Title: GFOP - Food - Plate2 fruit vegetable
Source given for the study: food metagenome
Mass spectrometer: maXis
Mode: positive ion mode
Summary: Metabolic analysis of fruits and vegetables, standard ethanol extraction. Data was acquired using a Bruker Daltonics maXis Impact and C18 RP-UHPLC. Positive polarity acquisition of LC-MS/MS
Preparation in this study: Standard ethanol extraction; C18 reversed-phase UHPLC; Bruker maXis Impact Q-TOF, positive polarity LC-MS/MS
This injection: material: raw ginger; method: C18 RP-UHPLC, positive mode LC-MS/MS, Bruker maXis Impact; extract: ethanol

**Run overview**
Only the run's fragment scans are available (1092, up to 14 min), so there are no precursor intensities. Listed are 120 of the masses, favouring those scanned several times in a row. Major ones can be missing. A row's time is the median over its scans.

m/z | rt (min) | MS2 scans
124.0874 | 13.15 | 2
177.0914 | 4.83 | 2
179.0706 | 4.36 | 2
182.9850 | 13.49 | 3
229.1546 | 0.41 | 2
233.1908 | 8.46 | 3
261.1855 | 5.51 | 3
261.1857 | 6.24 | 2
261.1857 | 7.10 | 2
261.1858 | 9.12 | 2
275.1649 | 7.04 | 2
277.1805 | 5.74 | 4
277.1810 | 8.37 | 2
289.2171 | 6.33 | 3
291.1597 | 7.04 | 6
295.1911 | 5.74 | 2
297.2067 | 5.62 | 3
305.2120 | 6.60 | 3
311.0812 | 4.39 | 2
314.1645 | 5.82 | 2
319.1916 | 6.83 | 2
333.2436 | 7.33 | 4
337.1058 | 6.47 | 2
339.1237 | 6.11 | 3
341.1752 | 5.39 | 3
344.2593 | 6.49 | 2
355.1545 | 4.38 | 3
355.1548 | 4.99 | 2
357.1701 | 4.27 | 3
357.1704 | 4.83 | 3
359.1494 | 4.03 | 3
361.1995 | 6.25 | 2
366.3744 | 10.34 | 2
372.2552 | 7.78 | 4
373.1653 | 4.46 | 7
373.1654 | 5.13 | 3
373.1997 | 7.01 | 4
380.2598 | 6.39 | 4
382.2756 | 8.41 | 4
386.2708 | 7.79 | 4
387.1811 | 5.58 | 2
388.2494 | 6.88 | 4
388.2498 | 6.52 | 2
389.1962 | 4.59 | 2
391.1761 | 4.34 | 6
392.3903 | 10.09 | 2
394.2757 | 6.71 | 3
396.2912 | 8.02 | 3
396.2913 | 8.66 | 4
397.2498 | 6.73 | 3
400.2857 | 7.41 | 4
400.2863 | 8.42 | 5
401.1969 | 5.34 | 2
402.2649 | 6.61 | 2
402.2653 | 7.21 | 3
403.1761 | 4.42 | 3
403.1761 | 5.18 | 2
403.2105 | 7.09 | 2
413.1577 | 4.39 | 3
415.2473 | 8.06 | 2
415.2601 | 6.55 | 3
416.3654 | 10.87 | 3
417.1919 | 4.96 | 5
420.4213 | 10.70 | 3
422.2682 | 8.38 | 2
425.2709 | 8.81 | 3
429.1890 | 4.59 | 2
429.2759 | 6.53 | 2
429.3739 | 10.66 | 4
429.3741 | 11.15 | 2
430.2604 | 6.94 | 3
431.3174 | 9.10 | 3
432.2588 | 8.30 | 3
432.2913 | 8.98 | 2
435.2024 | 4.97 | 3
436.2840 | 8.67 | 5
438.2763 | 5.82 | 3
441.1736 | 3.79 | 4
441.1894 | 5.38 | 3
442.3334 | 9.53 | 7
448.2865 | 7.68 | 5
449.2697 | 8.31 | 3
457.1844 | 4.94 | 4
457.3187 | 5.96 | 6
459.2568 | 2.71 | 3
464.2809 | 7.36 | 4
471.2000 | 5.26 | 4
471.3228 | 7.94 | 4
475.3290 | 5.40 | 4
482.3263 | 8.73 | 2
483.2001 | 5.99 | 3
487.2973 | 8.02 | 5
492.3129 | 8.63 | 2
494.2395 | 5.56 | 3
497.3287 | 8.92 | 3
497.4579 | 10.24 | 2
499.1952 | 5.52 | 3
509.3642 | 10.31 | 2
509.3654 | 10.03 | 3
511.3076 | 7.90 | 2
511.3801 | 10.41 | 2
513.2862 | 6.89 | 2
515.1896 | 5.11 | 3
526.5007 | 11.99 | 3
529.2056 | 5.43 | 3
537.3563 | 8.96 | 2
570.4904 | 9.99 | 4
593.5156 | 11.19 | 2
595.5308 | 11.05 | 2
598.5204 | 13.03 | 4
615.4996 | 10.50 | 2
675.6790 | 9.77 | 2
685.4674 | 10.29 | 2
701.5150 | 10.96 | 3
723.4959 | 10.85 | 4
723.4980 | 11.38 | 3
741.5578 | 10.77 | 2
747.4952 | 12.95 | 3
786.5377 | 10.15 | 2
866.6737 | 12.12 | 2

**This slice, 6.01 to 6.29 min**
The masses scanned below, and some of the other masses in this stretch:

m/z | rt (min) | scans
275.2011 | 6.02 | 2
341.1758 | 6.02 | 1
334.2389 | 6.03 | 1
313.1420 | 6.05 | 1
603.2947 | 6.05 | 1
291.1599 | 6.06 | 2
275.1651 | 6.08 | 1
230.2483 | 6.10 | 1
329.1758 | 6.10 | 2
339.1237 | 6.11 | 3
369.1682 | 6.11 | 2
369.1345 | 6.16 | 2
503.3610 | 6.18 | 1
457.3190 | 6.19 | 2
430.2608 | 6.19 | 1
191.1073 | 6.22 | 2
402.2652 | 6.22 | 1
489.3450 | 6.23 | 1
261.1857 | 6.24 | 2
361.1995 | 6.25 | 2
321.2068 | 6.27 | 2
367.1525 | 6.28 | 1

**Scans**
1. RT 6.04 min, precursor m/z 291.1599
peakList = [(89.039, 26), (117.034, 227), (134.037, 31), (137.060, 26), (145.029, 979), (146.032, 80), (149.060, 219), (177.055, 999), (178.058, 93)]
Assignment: Likely formula C17H22O4 ([M+H]+, ion C17H23O4+).
Chance of each structure for C17H22O4 [M+H]+: [6]-Dehydrogingerdione, CCCCCC(=O)CC(=O)C=Cc1ccc(O)c(OC)c1 33%; none of these 67%
Annotated peaks: m/z 117.034 C8H5O+; m/z 145.029 C9H5O2+; m/z 149.060 C9H9O2+; m/z 177.055 C10H9O3+

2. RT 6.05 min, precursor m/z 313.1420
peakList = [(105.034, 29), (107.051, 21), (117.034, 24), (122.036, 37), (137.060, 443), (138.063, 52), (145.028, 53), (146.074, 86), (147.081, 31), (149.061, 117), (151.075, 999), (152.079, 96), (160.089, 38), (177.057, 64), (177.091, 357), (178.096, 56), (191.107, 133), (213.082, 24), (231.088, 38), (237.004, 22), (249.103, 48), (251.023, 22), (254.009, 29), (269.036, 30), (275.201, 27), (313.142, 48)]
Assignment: Appears at about the same time as scan 1, and the two masses fit one molecule, C17H22O4, as [M+H]+ there and [M+Na]+ here. The ion is then C17H22NaO4+.
Annotated peaks: m/z 149.061 C9H9O2+; m/z 151.075 C9H11O2+; m/z 177.091 C11H13O2+; m/z 191.107 C12H15O2+; m/z 313.142 C17H22NaO4+ (precursor)

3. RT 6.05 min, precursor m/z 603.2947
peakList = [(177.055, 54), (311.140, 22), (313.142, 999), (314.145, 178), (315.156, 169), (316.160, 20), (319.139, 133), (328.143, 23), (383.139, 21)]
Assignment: Appears at about the same time as scan 1, and the two masses fit one molecule, C17H22O4, as [M+H]+ there and [2M+Na]+ here. So this ion is probably C34H44NaO8+.
Annotated peaks: m/z 177.055 C10H9O3+; m/z 313.142 C17H22NaO4+; m/z 315.156 C17H24NaO4+

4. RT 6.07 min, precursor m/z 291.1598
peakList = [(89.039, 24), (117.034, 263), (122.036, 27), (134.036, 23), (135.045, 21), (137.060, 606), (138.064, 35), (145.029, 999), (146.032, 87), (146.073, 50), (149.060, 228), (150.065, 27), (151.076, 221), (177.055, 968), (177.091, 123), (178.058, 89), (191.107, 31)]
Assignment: Likely formula C17H22O4 ([M+H]+, ion C17H23O4+).
Chance of each structure for C17H22O4 [M+H]+: [6]-Dehydrogingerdione, CCCCCC(=O)CC(=O)C=Cc1ccc(O)c(OC)c1 33%; none of these 67%
Annotated peaks: m/z 117.034 C8H5O+; m/z 145.029 C9H5O2+; m/z 149.060 C9H9O2+; m/z 151.076 C9H11O2+; m/z 177.055 C10H9O3+; m/z 177.091 C11H13O2+

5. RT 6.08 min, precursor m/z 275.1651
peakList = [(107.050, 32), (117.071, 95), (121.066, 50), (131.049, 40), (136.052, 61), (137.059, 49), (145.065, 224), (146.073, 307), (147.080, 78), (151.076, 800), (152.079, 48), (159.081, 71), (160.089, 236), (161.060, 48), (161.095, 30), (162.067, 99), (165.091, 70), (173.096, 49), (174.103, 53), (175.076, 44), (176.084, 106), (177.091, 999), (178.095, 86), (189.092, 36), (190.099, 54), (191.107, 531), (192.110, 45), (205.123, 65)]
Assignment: Composition C17H23O3+; not identified further.
Annotated peaks: m/z 117.071 C9H9+; m/z 121.066 C8H9O+; m/z 145.065 C10H9O+; m/z 146.073 C10H10O+•; m/z 151.076 C9H11O2+; m/z 159.081 C11H11O+; m/z 160.089 C11H12O+•; m/z 161.060 C10H9O2+; m/z 165.091 C10H13O2+; m/z 173.096 C12H13O+; m/z 175.076 C11H11O2+; m/z 176.084 C11H12O2+•; m/z 177.091 C11H13O2+; m/z 191.107 C12H15O2+; m/z 205.123 C13H17O2+

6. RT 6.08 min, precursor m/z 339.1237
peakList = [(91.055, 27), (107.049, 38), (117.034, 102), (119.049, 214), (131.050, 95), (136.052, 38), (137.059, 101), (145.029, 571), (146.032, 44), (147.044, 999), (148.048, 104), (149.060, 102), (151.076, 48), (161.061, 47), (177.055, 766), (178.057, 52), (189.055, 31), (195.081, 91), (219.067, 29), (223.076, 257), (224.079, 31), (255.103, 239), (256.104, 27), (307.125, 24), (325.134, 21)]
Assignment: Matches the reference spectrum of Demethoxycurcumin. Formula C20H18O5, ion [M+H]+, structure COc1cc(C=CC(=O)CC(=O)C=Cc2ccc(O)cc2)ccc1O.
Annotated peaks: m/z 117.034 C8H5O+; m/z 119.049 C8H7O+; m/z 131.050 C9H7O+; m/z 145.029 C9H5O2+; m/z 147.044 C9H7O2+ coumaroyl acylium; m/z 149.060 C9H9O2+; m/z 151.076 C9H11O2+; m/z 161.061 C10H9O2+; m/z 177.055 C10H9O3+ feruloyl acylium; m/z 189.055 C11H9O3+; m/z 195.081 C14H11O+; m/z 223.076 C15H11O2+; m/z 255.103 C16H15O3+

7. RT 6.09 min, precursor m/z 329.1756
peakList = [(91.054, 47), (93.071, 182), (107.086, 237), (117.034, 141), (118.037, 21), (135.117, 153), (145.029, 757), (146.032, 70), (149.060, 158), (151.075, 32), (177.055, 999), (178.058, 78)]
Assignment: Composition C20H25O4+; not identified further.
Annotated peaks: m/z 91.054 C7H7+; m/z 93.071 C7H9+; m/z 107.086 C8H11+; m/z 117.034 C8H5O+; m/z 135.117 C10H15+; m/z 145.029 C9H5O2+; m/z 149.060 C9H9O2+; m/z 177.055 C10H9O3+

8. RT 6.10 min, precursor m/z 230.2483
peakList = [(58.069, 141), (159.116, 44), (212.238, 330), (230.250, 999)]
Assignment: Likely formula C14H31NO ([M+H]+, ion C14H32NO+).
Chance of each structure for C14H31NO [M+H]+: 12-(dimethylamino)dodecan-6-ol, CCCCCC(O)CCCCCCN(C)C 28%; CCCCCCCCC(CN(C)C)C(C)O (in silico) 4%; none of these 68%
Annotated peaks: m/z 212.238 C14H30N+; m/z 230.250 C14H32NO+ (precursor)

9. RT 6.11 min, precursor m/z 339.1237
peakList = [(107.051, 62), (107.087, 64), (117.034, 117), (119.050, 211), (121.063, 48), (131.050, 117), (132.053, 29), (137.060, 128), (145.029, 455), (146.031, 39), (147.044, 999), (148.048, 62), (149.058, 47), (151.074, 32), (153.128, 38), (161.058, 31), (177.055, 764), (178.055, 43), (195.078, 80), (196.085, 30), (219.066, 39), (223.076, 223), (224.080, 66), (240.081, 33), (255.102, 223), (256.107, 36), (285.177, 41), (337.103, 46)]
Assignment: Demethoxycurcumin, C20H18O5, [M+H]+, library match (level 2). SMILES COc1cc(C=CC(=O)CC(=O)C=Cc2ccc(O)cc2)ccc1O.
Annotated peaks: m/z 117.034 C8H5O+; m/z 119.050 C8H7O+; m/z 131.050 C9H7O+; m/z 145.029 C9H5O2+; m/z 147.044 C9H7O2+ coumaroyl acylium; m/z 177.055 C10H9O3+ feruloyl acylium; m/z 219.066 C12H11O4+; m/z 223.076 C15H11O2+; m/z 255.102 C16H15O3+

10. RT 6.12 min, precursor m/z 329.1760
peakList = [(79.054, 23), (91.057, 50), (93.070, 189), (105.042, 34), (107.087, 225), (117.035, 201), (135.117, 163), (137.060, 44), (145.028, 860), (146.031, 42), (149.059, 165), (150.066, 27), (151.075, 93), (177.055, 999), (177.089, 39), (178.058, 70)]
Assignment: Composition C20H25O4+; not identified further.
Annotated peaks: m/z 93.070 C7H9+; m/z 107.087 C8H11+; m/z 117.035 C8H5O+; m/z 135.117 C10H15+; m/z 145.028 C9H5O2+; m/z 149.059 C9H9O2+; m/z 151.075 C9H11O2+; m/z 177.055 C10H9O3+

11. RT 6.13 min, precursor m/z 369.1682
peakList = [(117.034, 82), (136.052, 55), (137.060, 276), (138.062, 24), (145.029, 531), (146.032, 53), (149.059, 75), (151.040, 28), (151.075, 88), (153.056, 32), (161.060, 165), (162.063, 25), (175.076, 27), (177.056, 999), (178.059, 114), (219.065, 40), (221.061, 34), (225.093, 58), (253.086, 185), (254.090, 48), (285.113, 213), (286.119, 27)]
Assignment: Best ion formula, uncertain: C20H26NaO5+.
Annotated peaks: m/z 117.034 C8H5O+; m/z 145.029 C9H5O2+; m/z 149.059 C9H9O2+; m/z 151.075 C9H11O2+; m/z 161.060 C10H9O2+; m/z 177.056 C10H9O3+; m/z 285.113 C17H17O4+

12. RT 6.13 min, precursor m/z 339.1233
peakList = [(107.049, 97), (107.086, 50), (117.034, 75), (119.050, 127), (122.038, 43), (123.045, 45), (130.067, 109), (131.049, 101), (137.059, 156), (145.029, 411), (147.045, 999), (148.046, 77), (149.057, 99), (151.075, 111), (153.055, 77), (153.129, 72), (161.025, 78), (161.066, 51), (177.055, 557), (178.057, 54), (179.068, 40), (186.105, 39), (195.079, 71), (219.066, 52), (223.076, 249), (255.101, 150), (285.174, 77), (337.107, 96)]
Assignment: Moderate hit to Demethoxycurcumin, COc1cc(C=CC(=O)CC(=O)C=Cc2ccc(O)cc2)ccc1O; C20H18O5 as [M+H]+. The formula is firmer than the structure.
Annotated peaks: m/z 117.034 C8H5O+; m/z 119.050 C8H7O+; m/z 131.049 C9H7O+; m/z 145.029 C9H5O2+; m/z 147.045 C9H7O2+; m/z 151.075 C9H11O2+; m/z 177.055 C10H9O3+; m/z 219.066 C12H11O4+; m/z 223.076 C15H11O2+; m/z 255.101 C16H15O3+

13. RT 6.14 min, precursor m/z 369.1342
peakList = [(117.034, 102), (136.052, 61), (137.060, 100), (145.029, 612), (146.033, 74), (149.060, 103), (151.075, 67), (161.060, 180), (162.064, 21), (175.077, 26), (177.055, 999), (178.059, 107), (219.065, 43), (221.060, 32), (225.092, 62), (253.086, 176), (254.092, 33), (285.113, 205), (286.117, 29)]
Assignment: C21H20O6, seen as [M+H]+. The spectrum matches curcumin, COc1cc(C=CC(=O)CC(=O)C=Cc2ccc(O)c(OC)c2)ccc1O (MSI level 2). Ambiguous: COc1cc(C=CC(=O)C=C(O)C=Cc2ccc(O)c(OC)c2)ccc1O fits too.
Annotated peaks: m/z 117.034 C8H5O+; m/z 145.029 C9H5O2+; m/z 149.060 C9H9O2+; m/z 151.075 C9H11O2+; m/z 161.060 C10H9O2+; m/z 175.077 C11H11O2+; m/z 177.055 C10H9O3+; m/z 219.065 C12H11O4+; m/z 221.060 C15H9O2+; m/z 225.092 C15H13O2+; m/z 253.086 C16H13O3+; m/z 285.113 C17H17O4+

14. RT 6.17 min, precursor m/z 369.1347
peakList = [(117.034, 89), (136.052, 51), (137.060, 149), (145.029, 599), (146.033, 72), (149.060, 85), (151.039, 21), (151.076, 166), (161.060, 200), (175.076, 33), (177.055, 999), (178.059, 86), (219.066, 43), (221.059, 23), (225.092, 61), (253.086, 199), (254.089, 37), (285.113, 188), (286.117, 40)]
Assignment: [M+H]+ of curcumin (C21H20O6); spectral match. c1(C=CC(=O)CC(=O)C=Cc2ccc(O)c(OC)c2)ccc(O)c(OC)c1 Could also be COc1cc(C=CC(=O)C=C(O)C=Cc2ccc(O)c(OC)c2)ccc1O.
Annotated peaks: m/z 117.034 C8H5O+; m/z 145.029 C9H5O2+; m/z 149.060 C9H9O2+; m/z 151.039 C8H7O3+; m/z 151.076 C9H11O2+; m/z 161.060 C10H9O2+; m/z 175.076 C11H11O2+; m/z 177.055 C10H9O3+; m/z 219.066 C12H11O4+; m/z 225.092 C15H13O2+; m/z 253.086 C16H13O3+; m/z 285.113 C17H17O4+

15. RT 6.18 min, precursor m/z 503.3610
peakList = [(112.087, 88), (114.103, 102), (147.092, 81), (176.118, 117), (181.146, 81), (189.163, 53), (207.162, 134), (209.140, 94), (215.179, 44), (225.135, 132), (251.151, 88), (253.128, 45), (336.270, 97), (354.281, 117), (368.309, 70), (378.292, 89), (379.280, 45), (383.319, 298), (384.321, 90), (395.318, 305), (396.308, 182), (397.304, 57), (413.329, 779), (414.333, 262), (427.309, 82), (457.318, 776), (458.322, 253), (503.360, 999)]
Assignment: Mass differences fit C2H6O to 457.318. Small ions: 147.092 C9H11N2+, 114.103 C5H12N3+, 112.087 C5H10N3+. Tentative formulas, best first: C28H47N4O4+, score 0.12. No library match.

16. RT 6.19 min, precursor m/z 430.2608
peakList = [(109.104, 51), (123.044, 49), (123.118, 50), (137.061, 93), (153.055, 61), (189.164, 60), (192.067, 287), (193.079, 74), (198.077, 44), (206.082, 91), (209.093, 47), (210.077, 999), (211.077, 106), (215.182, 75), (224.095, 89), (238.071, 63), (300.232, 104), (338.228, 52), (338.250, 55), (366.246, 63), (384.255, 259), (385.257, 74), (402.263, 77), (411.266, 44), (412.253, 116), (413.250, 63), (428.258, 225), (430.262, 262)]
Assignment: Best ion formula, uncertain: C25H36NO5+.
Annotated peaks: m/z 123.044 C7H7O2+; m/z 123.118 C9H15+; m/z 153.055 C8H9O3+; m/z 189.164 C14H21+; m/z 198.077 C9H12NO4+; m/z 206.082 C11H12NO3+; m/z 210.077 C10H12NO4+; m/z 238.071 C11H12NO5+; m/z 300.232 C20H30NO+; m/z 338.250 C23H32NO+; m/z 384.255 C24H34NO3+; m/z 402.263 C24H36NO4+

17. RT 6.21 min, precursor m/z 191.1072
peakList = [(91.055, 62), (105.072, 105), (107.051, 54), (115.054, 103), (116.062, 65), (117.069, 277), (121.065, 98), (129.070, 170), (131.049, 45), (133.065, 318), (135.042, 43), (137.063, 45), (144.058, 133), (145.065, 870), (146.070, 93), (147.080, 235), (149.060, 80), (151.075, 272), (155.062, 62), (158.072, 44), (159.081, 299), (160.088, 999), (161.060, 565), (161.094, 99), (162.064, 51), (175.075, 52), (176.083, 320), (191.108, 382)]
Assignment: Composition C12H15O2+; not identified further.
Annotated peaks: m/z 91.055 C7H7+; m/z 115.054 C9H7+; m/z 117.069 C9H9+; m/z 121.065 C8H9O+; m/z 129.070 C10H9+; m/z 131.049 C9H7O+; m/z 133.065 C9H9O+; m/z 144.058 C10H8O+•; m/z 145.065 C10H9O+; m/z 147.080 C10H11O+; m/z 149.060 C9H9O2+; m/z 151.075 C9H11O2+; m/z 159.081 C11H11O+; m/z 160.088 C11H12O+•; m/z 161.060 C10H9O2+; m/z 175.075 C11H11O2+; m/z 176.083 C11H12O2+•; m/z 191.108 C12H15O2+ (precursor)

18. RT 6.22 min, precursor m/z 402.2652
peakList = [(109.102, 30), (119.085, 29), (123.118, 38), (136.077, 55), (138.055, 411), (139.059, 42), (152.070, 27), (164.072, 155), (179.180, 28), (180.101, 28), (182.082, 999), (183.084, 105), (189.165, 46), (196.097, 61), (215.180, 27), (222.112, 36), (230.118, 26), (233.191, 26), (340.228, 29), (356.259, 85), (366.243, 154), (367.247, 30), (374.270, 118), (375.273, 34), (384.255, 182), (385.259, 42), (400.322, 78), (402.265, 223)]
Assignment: Likely formula C24H35NO4 ([M+H]+, ion C24H36NO4+).
Annotated peaks: m/z 136.077 C8H10NO+; m/z 138.055 C7H8NO2+; m/z 164.072 C9H10NO2+; m/z 182.082 C9H12NO3+; m/z 189.165 C14H21+; m/z 196.097 C10H14NO3+; m/z 356.259 C23H34NO2+; m/z 366.243 C24H32NO2+; m/z 374.270 C23H36NO3+; m/z 384.255 C24H34NO3+; m/z 402.265 C24H36NO4+ (precursor)

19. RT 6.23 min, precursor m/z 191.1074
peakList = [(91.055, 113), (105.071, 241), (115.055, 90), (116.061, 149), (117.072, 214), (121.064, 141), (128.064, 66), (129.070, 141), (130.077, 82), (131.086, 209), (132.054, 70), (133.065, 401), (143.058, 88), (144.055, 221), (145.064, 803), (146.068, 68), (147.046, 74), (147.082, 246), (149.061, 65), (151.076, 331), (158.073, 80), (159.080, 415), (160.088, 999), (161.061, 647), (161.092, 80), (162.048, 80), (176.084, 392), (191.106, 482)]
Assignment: Composition C12H15O2+; not identified further.
Annotated peaks: m/z 91.055 C7H7+; m/z 105.071 C8H9+; m/z 115.055 C9H7+; m/z 121.064 C8H9O+; m/z 129.070 C10H9+; m/z 131.086 C10H11+; m/z 133.065 C9H9O+; m/z 147.082 C10H11O+; m/z 149.061 C9H9O2+; m/z 151.076 C9H11O2+; m/z 159.080 C11H11O+; m/z 160.088 C11H12O+•; m/z 161.061 C10H9O2+; m/z 176.084 C11H12O2+•; m/z 191.106 C12H15O2+ (precursor)

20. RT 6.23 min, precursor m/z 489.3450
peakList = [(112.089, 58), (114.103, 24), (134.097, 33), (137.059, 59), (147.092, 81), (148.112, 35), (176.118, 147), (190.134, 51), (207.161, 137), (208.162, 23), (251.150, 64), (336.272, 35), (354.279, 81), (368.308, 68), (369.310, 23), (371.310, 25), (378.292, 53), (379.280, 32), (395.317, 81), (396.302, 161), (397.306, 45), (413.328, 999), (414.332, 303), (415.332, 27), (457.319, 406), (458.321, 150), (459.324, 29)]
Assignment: Mass differences fit CH4O to 457.319. Small ions: 147.092 C9H11N2+. Tentative formulas, best first: C27H45N4O4+, score 0.13. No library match.

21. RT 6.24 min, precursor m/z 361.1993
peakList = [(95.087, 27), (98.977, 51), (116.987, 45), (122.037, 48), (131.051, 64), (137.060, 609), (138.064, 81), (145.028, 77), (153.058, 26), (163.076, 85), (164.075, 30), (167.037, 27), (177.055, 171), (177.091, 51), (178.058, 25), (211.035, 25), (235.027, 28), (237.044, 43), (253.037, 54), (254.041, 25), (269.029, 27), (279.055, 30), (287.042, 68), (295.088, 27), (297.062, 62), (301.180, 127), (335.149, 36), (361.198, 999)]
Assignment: Likely formula C19H30O5 ([M+Na]+, ion C19H30NaO5+).
Annotated peaks: m/z 95.087 C7H11+; m/z 163.076 C10H11O2+; m/z 177.055 C10H9O3+; m/z 177.091 C11H13O2+; m/z 301.180 C19H25O3+; m/z 361.198 C19H30NaO5+ (precursor)

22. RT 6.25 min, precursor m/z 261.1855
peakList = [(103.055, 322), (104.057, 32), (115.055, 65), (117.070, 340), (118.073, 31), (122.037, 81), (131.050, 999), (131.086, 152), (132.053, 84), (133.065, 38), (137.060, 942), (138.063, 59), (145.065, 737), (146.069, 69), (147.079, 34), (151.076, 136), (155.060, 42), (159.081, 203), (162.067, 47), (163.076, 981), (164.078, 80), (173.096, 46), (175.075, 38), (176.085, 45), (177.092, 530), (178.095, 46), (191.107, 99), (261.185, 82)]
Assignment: Tentatively Paradol, CCCCCCCC(=O)CCc1ccc(O)c(OC)c1 or a related isomer (C17H26O3, [M+H-H2O]+).
Chance of each structure for C17H26O3 [M+H-H2O]+: Paradol, CCCCCCCC(=O)CCc1ccc(O)c(OC)c1 39%; none of these 61%
Annotated peaks: m/z 103.055 C8H7+; m/z 115.055 C9H7+; m/z 117.070 C9H9+; m/z 131.050 C9H7O+; m/z 131.086 C10H11+; m/z 145.065 C10H9O+; m/z 151.076 C9H11O2+; m/z 159.081 C11H11O+; m/z 163.076 C10H11O2+; m/z 173.096 C12H13O+; m/z 177.092 C11H13O2+; m/z 191.107 C12H15O2+; m/z 261.185 C17H25O2+ (precursor)

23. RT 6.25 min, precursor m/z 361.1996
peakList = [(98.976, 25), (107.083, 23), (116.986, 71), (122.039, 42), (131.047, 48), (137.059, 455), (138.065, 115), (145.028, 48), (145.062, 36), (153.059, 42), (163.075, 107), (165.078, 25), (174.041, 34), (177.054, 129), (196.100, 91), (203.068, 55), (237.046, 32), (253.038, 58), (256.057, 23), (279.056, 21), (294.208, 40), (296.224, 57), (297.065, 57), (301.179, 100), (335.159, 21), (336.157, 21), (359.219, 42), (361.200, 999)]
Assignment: Likely formula C19H30O5 ([M+Na]+, ion C19H30NaO5+).
Annotated peaks: m/z 131.047 C7H8NaO+; m/z 145.028 C9H5O2+; m/z 145.062 C8H10NaO+; m/z 163.075 C10H11O2+; m/z 203.068 C10H12NaO3+; m/z 361.200 C19H30NaO5+ (precursor)

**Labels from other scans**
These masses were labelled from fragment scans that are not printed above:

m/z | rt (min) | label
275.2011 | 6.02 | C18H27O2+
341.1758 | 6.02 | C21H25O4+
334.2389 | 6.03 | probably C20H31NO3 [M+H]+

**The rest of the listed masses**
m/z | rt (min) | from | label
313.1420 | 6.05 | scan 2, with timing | probably [M+Na]+ of the molecule that gives 291.1599 (C17H22O4)
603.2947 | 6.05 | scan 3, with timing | probably [2M+Na]+ of the molecule that gives 291.1599 (C17H22O4)
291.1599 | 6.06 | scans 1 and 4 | probably C17H22O4 [M+H]+
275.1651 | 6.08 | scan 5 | C17H23O3+
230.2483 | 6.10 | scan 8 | probably C14H31NO [M+H]+
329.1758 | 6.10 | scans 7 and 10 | C20H25O4+
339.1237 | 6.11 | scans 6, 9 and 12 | putatively Demethoxycurcumin, C20H18O5 [M+H]+
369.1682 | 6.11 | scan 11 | tentatively C20H26NaO5+
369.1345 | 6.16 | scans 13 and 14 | putatively curcumin or an isomer, C21H20O6 [M+H]+
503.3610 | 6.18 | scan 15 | unlabelled
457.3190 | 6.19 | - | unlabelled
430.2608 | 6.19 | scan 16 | tentatively C25H36NO5+
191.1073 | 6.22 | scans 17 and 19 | C12H15O2+
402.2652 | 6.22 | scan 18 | probably C24H35NO4 [M+H]+
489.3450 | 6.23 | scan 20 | unlabelled
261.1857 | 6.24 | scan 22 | tentatively Paradol or an isomer, C17H26O3 [M+H-H2O]+
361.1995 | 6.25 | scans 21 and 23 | probably C19H30O5 [M+Na]+
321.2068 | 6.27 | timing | probably [M+H-H2O]+ of the molecule that gives 361.1995 (C19H30O5)
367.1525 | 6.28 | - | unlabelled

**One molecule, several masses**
- At 6.06 min, 3 masses probably come from one molecule, C17H22O4: 291.1599 [M+H]+, 313.1420 [M+Na]+ and 603.2947 [2M+Na]+.
- At 6.25 min, 2 masses probably come from one molecule, C19H30O5: 361.1995 [M+Na]+ and 321.2068 [M+H-H2O]+.